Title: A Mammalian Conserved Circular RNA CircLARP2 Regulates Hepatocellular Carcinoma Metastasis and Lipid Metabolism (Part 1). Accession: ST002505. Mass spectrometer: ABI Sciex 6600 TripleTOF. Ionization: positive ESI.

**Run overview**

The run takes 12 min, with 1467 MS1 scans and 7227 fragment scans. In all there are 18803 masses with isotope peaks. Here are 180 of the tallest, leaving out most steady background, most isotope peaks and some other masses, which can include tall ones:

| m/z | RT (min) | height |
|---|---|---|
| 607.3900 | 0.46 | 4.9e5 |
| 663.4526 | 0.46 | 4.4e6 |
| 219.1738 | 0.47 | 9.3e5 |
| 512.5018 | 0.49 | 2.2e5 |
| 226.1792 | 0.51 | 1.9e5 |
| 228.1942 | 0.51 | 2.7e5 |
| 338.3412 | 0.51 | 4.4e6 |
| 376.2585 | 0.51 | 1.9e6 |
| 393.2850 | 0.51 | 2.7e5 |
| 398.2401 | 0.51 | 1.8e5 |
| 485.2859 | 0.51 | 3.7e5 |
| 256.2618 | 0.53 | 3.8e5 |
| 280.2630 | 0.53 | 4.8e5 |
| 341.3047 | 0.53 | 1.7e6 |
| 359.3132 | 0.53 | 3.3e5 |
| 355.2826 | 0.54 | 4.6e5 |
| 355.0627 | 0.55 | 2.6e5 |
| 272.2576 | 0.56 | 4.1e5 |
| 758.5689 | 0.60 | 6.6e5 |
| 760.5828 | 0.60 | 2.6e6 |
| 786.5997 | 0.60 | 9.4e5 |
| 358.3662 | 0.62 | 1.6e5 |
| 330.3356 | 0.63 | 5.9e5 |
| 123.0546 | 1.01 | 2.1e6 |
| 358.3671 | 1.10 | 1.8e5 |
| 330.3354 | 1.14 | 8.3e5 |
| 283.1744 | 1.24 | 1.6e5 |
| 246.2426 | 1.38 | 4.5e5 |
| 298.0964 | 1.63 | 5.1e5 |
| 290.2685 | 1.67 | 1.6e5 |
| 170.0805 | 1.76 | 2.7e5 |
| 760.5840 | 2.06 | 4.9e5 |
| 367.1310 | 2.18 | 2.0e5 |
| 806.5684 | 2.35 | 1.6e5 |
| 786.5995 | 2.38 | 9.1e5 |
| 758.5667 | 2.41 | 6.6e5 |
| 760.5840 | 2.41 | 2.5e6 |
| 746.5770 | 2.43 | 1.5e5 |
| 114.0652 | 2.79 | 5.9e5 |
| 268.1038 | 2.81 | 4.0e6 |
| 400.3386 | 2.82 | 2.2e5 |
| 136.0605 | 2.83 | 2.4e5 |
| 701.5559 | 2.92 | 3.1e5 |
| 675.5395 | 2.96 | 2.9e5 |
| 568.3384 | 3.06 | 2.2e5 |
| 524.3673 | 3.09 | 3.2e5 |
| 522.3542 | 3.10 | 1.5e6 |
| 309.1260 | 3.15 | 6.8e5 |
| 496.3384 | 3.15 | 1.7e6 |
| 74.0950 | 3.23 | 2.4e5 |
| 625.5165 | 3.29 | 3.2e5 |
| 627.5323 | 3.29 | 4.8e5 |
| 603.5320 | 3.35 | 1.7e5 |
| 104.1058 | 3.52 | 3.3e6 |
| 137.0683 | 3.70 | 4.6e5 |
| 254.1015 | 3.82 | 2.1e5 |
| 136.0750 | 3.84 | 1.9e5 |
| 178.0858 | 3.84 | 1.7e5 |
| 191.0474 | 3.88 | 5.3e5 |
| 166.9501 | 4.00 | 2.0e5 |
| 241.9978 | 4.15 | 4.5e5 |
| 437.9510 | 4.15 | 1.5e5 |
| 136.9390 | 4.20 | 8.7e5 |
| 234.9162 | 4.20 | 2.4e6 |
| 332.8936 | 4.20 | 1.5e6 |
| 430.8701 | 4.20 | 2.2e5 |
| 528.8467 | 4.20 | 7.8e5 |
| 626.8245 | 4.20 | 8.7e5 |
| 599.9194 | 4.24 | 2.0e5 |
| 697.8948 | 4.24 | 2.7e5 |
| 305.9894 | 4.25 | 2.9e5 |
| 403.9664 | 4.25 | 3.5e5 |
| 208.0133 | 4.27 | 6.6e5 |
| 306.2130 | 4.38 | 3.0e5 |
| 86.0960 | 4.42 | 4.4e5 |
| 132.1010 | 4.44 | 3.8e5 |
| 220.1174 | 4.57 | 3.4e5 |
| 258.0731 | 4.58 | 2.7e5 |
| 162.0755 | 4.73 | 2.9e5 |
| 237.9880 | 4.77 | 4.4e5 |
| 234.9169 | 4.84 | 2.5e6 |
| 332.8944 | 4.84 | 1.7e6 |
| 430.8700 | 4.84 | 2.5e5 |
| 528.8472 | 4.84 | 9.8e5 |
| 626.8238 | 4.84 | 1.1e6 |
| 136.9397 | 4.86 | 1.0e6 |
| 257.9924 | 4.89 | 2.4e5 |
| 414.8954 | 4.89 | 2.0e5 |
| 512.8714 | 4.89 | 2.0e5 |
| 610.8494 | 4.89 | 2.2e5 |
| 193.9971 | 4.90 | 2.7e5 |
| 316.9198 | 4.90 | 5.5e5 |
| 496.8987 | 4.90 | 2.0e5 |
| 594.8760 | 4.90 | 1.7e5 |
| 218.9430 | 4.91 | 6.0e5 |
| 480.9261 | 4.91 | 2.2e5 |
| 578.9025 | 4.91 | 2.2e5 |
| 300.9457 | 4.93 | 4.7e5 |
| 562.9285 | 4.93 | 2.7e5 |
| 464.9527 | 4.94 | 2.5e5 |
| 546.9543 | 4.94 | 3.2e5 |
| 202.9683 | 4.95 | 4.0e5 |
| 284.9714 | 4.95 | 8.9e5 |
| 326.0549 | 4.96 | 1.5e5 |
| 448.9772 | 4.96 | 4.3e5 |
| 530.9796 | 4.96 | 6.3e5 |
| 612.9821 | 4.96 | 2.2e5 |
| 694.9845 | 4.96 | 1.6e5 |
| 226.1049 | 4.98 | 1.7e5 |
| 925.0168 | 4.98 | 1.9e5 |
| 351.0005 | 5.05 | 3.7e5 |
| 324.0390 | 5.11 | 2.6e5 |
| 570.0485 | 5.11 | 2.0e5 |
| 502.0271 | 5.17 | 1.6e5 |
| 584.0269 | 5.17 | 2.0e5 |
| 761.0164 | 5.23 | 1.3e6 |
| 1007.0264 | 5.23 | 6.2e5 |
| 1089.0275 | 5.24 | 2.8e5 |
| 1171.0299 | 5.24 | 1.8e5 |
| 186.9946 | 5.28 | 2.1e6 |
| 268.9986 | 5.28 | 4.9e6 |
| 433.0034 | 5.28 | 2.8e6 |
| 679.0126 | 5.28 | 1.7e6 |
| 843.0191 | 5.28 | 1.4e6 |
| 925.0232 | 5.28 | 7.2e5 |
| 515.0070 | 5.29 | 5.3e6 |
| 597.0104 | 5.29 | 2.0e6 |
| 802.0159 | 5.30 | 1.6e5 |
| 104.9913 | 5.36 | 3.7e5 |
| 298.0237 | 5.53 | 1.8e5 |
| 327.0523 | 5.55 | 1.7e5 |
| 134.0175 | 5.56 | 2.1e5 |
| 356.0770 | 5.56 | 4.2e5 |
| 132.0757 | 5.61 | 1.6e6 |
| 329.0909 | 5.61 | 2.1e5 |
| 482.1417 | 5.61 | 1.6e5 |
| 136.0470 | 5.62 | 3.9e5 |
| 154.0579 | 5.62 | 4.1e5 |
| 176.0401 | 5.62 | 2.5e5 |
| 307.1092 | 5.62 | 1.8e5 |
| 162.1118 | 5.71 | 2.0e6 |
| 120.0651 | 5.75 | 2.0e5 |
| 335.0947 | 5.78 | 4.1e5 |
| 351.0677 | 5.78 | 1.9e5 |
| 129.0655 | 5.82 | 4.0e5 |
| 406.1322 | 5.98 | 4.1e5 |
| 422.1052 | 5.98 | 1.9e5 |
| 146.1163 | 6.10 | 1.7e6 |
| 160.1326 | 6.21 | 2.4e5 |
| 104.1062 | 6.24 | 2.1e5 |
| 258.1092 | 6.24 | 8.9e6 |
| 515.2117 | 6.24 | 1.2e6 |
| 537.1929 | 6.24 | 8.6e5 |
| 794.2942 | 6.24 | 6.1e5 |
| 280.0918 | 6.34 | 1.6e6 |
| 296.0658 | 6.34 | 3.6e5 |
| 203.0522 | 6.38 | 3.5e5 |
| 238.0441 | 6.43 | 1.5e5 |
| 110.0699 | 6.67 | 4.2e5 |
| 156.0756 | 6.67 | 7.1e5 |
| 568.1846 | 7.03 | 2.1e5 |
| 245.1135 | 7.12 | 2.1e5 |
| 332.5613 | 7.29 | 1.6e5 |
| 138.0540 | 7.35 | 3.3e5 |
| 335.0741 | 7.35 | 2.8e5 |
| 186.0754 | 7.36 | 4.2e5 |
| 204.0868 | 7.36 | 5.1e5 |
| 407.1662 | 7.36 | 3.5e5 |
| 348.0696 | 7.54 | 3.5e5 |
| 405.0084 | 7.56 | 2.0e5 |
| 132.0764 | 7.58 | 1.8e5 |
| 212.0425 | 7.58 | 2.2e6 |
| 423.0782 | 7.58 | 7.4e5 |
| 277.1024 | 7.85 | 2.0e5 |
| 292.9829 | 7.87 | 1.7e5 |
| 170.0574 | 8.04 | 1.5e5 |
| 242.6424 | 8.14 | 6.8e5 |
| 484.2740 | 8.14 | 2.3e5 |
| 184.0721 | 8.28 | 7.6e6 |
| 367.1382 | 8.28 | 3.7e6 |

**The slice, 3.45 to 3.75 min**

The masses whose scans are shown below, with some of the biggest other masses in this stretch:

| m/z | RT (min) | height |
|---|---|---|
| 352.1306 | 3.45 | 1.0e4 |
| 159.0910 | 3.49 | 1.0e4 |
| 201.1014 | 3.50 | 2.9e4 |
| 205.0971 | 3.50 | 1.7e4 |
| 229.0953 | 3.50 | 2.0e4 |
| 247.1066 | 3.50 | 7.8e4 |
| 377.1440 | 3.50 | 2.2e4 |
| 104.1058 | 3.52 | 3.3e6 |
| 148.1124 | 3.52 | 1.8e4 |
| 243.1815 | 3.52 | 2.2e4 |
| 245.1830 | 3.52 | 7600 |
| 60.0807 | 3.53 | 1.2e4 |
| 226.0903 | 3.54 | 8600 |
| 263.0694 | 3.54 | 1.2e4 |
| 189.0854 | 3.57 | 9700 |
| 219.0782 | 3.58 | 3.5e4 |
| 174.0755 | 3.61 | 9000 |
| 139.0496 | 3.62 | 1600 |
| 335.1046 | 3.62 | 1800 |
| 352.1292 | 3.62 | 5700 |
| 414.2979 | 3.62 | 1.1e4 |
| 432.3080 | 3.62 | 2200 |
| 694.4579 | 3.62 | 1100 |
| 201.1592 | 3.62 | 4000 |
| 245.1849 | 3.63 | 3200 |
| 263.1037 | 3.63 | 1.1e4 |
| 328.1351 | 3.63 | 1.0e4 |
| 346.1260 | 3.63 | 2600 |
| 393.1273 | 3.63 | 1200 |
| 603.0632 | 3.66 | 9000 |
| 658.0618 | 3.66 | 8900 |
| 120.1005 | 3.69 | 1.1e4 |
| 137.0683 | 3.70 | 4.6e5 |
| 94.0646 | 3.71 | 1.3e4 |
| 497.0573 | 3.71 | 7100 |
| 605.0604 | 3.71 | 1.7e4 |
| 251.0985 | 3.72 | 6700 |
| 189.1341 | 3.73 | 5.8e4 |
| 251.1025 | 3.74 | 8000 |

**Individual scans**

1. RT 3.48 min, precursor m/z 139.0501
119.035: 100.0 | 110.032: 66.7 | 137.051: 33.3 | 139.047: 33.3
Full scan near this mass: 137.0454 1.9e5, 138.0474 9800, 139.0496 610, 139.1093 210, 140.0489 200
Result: Best ion formula, uncertain: C6H7N2O2+. Some main peaks are unassigned, so the spectrum may be mixed. The spectrum may be mixed.

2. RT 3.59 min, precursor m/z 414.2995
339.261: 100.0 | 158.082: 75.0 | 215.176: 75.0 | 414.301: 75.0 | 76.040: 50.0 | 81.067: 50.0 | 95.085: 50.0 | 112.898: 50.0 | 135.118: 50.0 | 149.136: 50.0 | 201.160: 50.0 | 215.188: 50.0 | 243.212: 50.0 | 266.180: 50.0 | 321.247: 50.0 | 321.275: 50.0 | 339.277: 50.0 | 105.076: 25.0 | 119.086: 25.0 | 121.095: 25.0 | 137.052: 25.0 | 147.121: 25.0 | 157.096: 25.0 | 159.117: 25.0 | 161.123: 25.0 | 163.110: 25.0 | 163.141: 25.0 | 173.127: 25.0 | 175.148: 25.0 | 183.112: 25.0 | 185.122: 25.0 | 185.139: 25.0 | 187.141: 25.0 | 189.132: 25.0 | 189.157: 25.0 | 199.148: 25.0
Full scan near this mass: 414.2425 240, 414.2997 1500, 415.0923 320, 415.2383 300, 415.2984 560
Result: Best ion formula, uncertain: C26H40NO3+. Some main peaks are unassigned, so the spectrum may be mixed.

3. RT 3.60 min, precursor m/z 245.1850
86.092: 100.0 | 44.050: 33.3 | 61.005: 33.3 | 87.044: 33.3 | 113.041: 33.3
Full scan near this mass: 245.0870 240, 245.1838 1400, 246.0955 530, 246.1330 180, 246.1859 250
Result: Best ion formula, uncertain: C12H25N2O3+. Some main peaks are unassigned, so the spectrum may be mixed.

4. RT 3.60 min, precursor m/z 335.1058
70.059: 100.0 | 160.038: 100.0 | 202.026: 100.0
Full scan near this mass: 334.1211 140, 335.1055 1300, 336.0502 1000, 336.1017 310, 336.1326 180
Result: The ion is C16H19N2O4S+. This scan alone may not settle the call.
Peak assignments: 160.038 C9H6NO2+

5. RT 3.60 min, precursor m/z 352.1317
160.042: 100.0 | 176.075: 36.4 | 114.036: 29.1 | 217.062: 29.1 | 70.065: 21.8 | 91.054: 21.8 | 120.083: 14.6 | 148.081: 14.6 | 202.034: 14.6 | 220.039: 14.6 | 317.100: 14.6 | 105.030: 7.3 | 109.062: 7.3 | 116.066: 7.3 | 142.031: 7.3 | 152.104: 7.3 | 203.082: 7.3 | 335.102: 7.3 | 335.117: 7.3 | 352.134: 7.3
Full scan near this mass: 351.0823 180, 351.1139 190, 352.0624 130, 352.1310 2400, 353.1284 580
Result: The ion is C16H22N3O4S+.
Peak assignments: 352.134 C16H22N3O4S+ precursor | 220.039 C6H10N3O4S+ | 217.062 C11H9N2O3+ | 203.082 C11H11N2O2+ | 160.042 C6H10NO2S+ | 152.104 C4H14N3O3+ | 142.031 C6H8NOS+ | 120.083 C5H14NS+ | 105.030 C2H5N2O3+ | 91.054 C7H7+ | 70.065 C4H8N+

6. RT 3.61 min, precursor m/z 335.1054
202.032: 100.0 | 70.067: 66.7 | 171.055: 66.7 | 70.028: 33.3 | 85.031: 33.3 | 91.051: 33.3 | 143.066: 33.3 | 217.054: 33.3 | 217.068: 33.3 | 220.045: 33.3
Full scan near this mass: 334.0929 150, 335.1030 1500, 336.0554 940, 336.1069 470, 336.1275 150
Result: [M+H]+ of C16H18N2O4S; a weak lead is Penicillin G, CC1(C)SC2C(NC(=O)Cc3ccccc3)C(=O)N2C1C(=O)O or something close to it.
Peak assignments: 217.068 C13H13OS+ | 217.054 C9H13O4S+ | 202.032 C11H8NOS+ | 171.055 C10H7N2O+ | 91.051 C2H7N2O2+ | 70.028 C3H4NO+

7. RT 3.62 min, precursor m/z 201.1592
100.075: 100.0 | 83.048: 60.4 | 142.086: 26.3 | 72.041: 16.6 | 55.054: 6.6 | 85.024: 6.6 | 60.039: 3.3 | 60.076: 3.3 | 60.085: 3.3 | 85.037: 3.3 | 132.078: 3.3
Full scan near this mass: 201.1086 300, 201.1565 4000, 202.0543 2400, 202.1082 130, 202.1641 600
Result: Best ion formula, uncertain: C10H21N2O2+. The call may need more than this one scan.
Peak assignments: 142.086 C7H12NO2+ | 100.075 C5H10NO+ | 55.054 C4H7+

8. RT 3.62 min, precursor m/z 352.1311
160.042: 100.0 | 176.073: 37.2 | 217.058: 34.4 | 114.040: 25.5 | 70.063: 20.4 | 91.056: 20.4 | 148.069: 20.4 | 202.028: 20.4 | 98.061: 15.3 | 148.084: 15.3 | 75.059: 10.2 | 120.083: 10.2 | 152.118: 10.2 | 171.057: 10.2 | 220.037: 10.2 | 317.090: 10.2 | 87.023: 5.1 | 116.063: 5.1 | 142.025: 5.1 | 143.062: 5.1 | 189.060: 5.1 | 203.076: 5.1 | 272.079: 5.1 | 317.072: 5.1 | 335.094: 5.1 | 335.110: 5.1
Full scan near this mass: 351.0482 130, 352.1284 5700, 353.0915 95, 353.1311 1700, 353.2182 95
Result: Elutes with scan 6, and the two masses fit one molecule, C16H18N2O4S, as [M+H]+ there and [M+NH4]+ here. The ion is then C16H22N3O4S+.
Peak assignments: 202.028 C6H8N3O3S+ | 176.073 C7H14NO2S+ | 160.042 C6H10NO2S+ | 152.118 C8H14N3+ | 143.062 C6H11N2S+ | 120.083 C5H14NS+ | 98.061 C5H8NO+ | 91.056 C4H11S+

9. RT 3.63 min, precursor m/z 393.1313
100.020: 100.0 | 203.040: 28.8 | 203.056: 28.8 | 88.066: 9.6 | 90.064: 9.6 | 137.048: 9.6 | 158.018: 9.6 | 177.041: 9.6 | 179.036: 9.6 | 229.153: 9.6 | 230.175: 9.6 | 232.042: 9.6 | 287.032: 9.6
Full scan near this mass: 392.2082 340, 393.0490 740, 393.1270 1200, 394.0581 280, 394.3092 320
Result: Candidate ion formulas, none certain: C15H25N2O8S+ 0.10. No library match.

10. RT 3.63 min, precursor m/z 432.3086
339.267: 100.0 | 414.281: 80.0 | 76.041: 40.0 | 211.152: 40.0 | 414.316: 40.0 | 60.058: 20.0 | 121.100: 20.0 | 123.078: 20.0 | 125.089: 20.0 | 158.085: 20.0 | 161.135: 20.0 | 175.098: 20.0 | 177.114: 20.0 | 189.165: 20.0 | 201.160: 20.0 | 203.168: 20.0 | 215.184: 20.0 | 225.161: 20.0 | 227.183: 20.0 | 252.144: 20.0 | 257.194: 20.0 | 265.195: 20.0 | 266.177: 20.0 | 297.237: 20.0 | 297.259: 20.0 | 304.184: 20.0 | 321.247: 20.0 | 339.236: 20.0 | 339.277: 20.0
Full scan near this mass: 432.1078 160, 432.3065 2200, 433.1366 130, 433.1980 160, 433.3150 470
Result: Best ion formula, uncertain: C26H42NO4+. Some main peaks are unassigned, so the spectrum may be mixed.

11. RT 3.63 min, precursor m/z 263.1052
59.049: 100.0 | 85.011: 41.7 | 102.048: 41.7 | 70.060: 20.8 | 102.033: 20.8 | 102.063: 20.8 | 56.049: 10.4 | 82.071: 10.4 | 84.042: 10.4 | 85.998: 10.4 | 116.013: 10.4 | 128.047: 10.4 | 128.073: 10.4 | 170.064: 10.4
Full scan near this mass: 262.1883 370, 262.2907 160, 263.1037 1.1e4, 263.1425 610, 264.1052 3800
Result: The ion is C10H19N2O4S+. This ion alone may not settle the call.
Peak assignments: 170.064 C8H12NOS+ | 102.033 C7H4N+ | 85.011 C4H5S+ | 59.049 C3H7O+ | 56.049 C3H6N+

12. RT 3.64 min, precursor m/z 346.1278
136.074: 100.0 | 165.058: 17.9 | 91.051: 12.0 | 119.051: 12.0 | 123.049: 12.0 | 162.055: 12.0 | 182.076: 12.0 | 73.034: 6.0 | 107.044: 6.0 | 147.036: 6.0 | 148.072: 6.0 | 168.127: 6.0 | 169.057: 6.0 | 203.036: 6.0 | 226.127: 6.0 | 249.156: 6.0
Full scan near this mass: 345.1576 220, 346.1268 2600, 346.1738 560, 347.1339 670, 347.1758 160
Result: Likely formula C18H19NO6 ([M+H]+, ion C18H20NO6+). Class: Carboxylic acids and derivatives.
Peak assignments: 162.055 C9H8NO2+
Ranked candidates for C18H19NO6 [M+H]+: O=C(NC(Cc1ccc(O)cc1)C(=O)O)C(O)Cc1ccc(O)cc1 (in silico): 13% | O=C(O)C(Cc1ccc(O)cc1)NC(=O)C1C2C=CC(C2)C1C(=O)O: 5% | not listed: 82%

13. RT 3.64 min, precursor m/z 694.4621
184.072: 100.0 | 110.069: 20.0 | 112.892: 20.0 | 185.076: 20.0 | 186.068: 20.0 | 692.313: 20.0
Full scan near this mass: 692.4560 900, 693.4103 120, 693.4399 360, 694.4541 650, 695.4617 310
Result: Probably PS 29:0, C35H68NO10P, as [M+H]+.
Peak assignments: 184.072 C5H15NO4P+

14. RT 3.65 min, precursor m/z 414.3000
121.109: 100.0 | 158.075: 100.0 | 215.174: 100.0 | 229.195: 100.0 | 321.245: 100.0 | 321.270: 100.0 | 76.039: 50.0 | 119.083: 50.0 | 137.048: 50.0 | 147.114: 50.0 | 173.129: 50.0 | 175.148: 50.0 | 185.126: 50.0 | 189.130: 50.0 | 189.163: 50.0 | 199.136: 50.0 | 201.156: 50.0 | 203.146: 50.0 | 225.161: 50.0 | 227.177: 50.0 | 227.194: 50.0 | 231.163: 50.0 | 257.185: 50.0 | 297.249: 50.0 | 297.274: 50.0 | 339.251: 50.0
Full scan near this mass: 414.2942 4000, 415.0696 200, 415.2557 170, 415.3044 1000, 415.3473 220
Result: Best ion formula, uncertain: C26H40NO3+. Some main peaks are unassigned, so the spectrum may be mixed.

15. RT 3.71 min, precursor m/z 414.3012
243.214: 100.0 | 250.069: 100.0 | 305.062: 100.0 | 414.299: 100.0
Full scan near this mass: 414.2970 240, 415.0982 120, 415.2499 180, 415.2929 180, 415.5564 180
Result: Best ion formula, uncertain: C26H40NO3+. This scan alone may not settle the call.

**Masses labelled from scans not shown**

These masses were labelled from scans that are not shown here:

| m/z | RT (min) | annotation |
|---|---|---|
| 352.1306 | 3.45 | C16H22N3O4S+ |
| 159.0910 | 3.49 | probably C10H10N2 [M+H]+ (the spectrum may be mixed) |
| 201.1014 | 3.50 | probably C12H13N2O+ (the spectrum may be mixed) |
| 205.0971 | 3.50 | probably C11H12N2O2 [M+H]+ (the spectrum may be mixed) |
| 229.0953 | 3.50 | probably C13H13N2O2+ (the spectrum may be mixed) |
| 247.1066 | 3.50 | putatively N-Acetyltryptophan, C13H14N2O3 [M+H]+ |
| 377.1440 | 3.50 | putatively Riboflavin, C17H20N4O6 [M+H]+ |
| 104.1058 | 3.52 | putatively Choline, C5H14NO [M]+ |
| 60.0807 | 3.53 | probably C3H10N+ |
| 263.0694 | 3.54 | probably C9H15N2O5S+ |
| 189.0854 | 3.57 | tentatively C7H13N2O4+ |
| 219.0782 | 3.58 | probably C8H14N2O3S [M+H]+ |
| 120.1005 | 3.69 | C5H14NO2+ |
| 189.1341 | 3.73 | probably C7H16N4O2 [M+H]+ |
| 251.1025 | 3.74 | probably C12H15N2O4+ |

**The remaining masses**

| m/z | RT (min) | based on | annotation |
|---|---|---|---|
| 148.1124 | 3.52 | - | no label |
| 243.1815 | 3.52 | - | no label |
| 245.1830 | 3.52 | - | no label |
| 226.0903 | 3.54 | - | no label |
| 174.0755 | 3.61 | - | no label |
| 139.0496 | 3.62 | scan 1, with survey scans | probably an isotope peak of 137.0454, and not the ion that its scan alone suggests |
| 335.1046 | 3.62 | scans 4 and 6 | tentatively Penicillin G or an isomer, C16H18N2O4S [M+H]+ |
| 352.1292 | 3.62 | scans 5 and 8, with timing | probably [M+NH4]+ of the molecule that gives 335.1046 (tentatively Penicillin G or an isomer) |
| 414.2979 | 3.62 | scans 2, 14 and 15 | tentatively C26H40NO3+ (the spectrum may be mixed) |
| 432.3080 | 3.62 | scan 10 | tentatively C26H42NO4+ (the spectrum may be mixed) |
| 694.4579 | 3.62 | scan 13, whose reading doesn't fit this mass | no label |
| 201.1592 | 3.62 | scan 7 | tentatively C10H21N2O2+ |
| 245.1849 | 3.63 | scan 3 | tentatively C12H25N2O3+ (the spectrum may be mixed) |
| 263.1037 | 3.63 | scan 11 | probably C10H19N2O4S+ |
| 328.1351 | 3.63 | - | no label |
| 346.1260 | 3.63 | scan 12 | probably C18H19NO6 [M+H]+ |
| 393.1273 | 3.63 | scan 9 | no label |
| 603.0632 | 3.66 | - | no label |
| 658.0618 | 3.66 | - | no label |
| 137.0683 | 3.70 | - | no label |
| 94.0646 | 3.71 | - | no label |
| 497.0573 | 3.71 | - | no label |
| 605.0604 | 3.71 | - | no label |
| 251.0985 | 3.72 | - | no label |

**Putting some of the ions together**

- At 3.62 min, 2 masses probably come from one molecule, tentatively Penicillin G or an isomer (C16H18N2O4S): 335.1046 [M+H]+ and 352.1292 [M+NH4]+.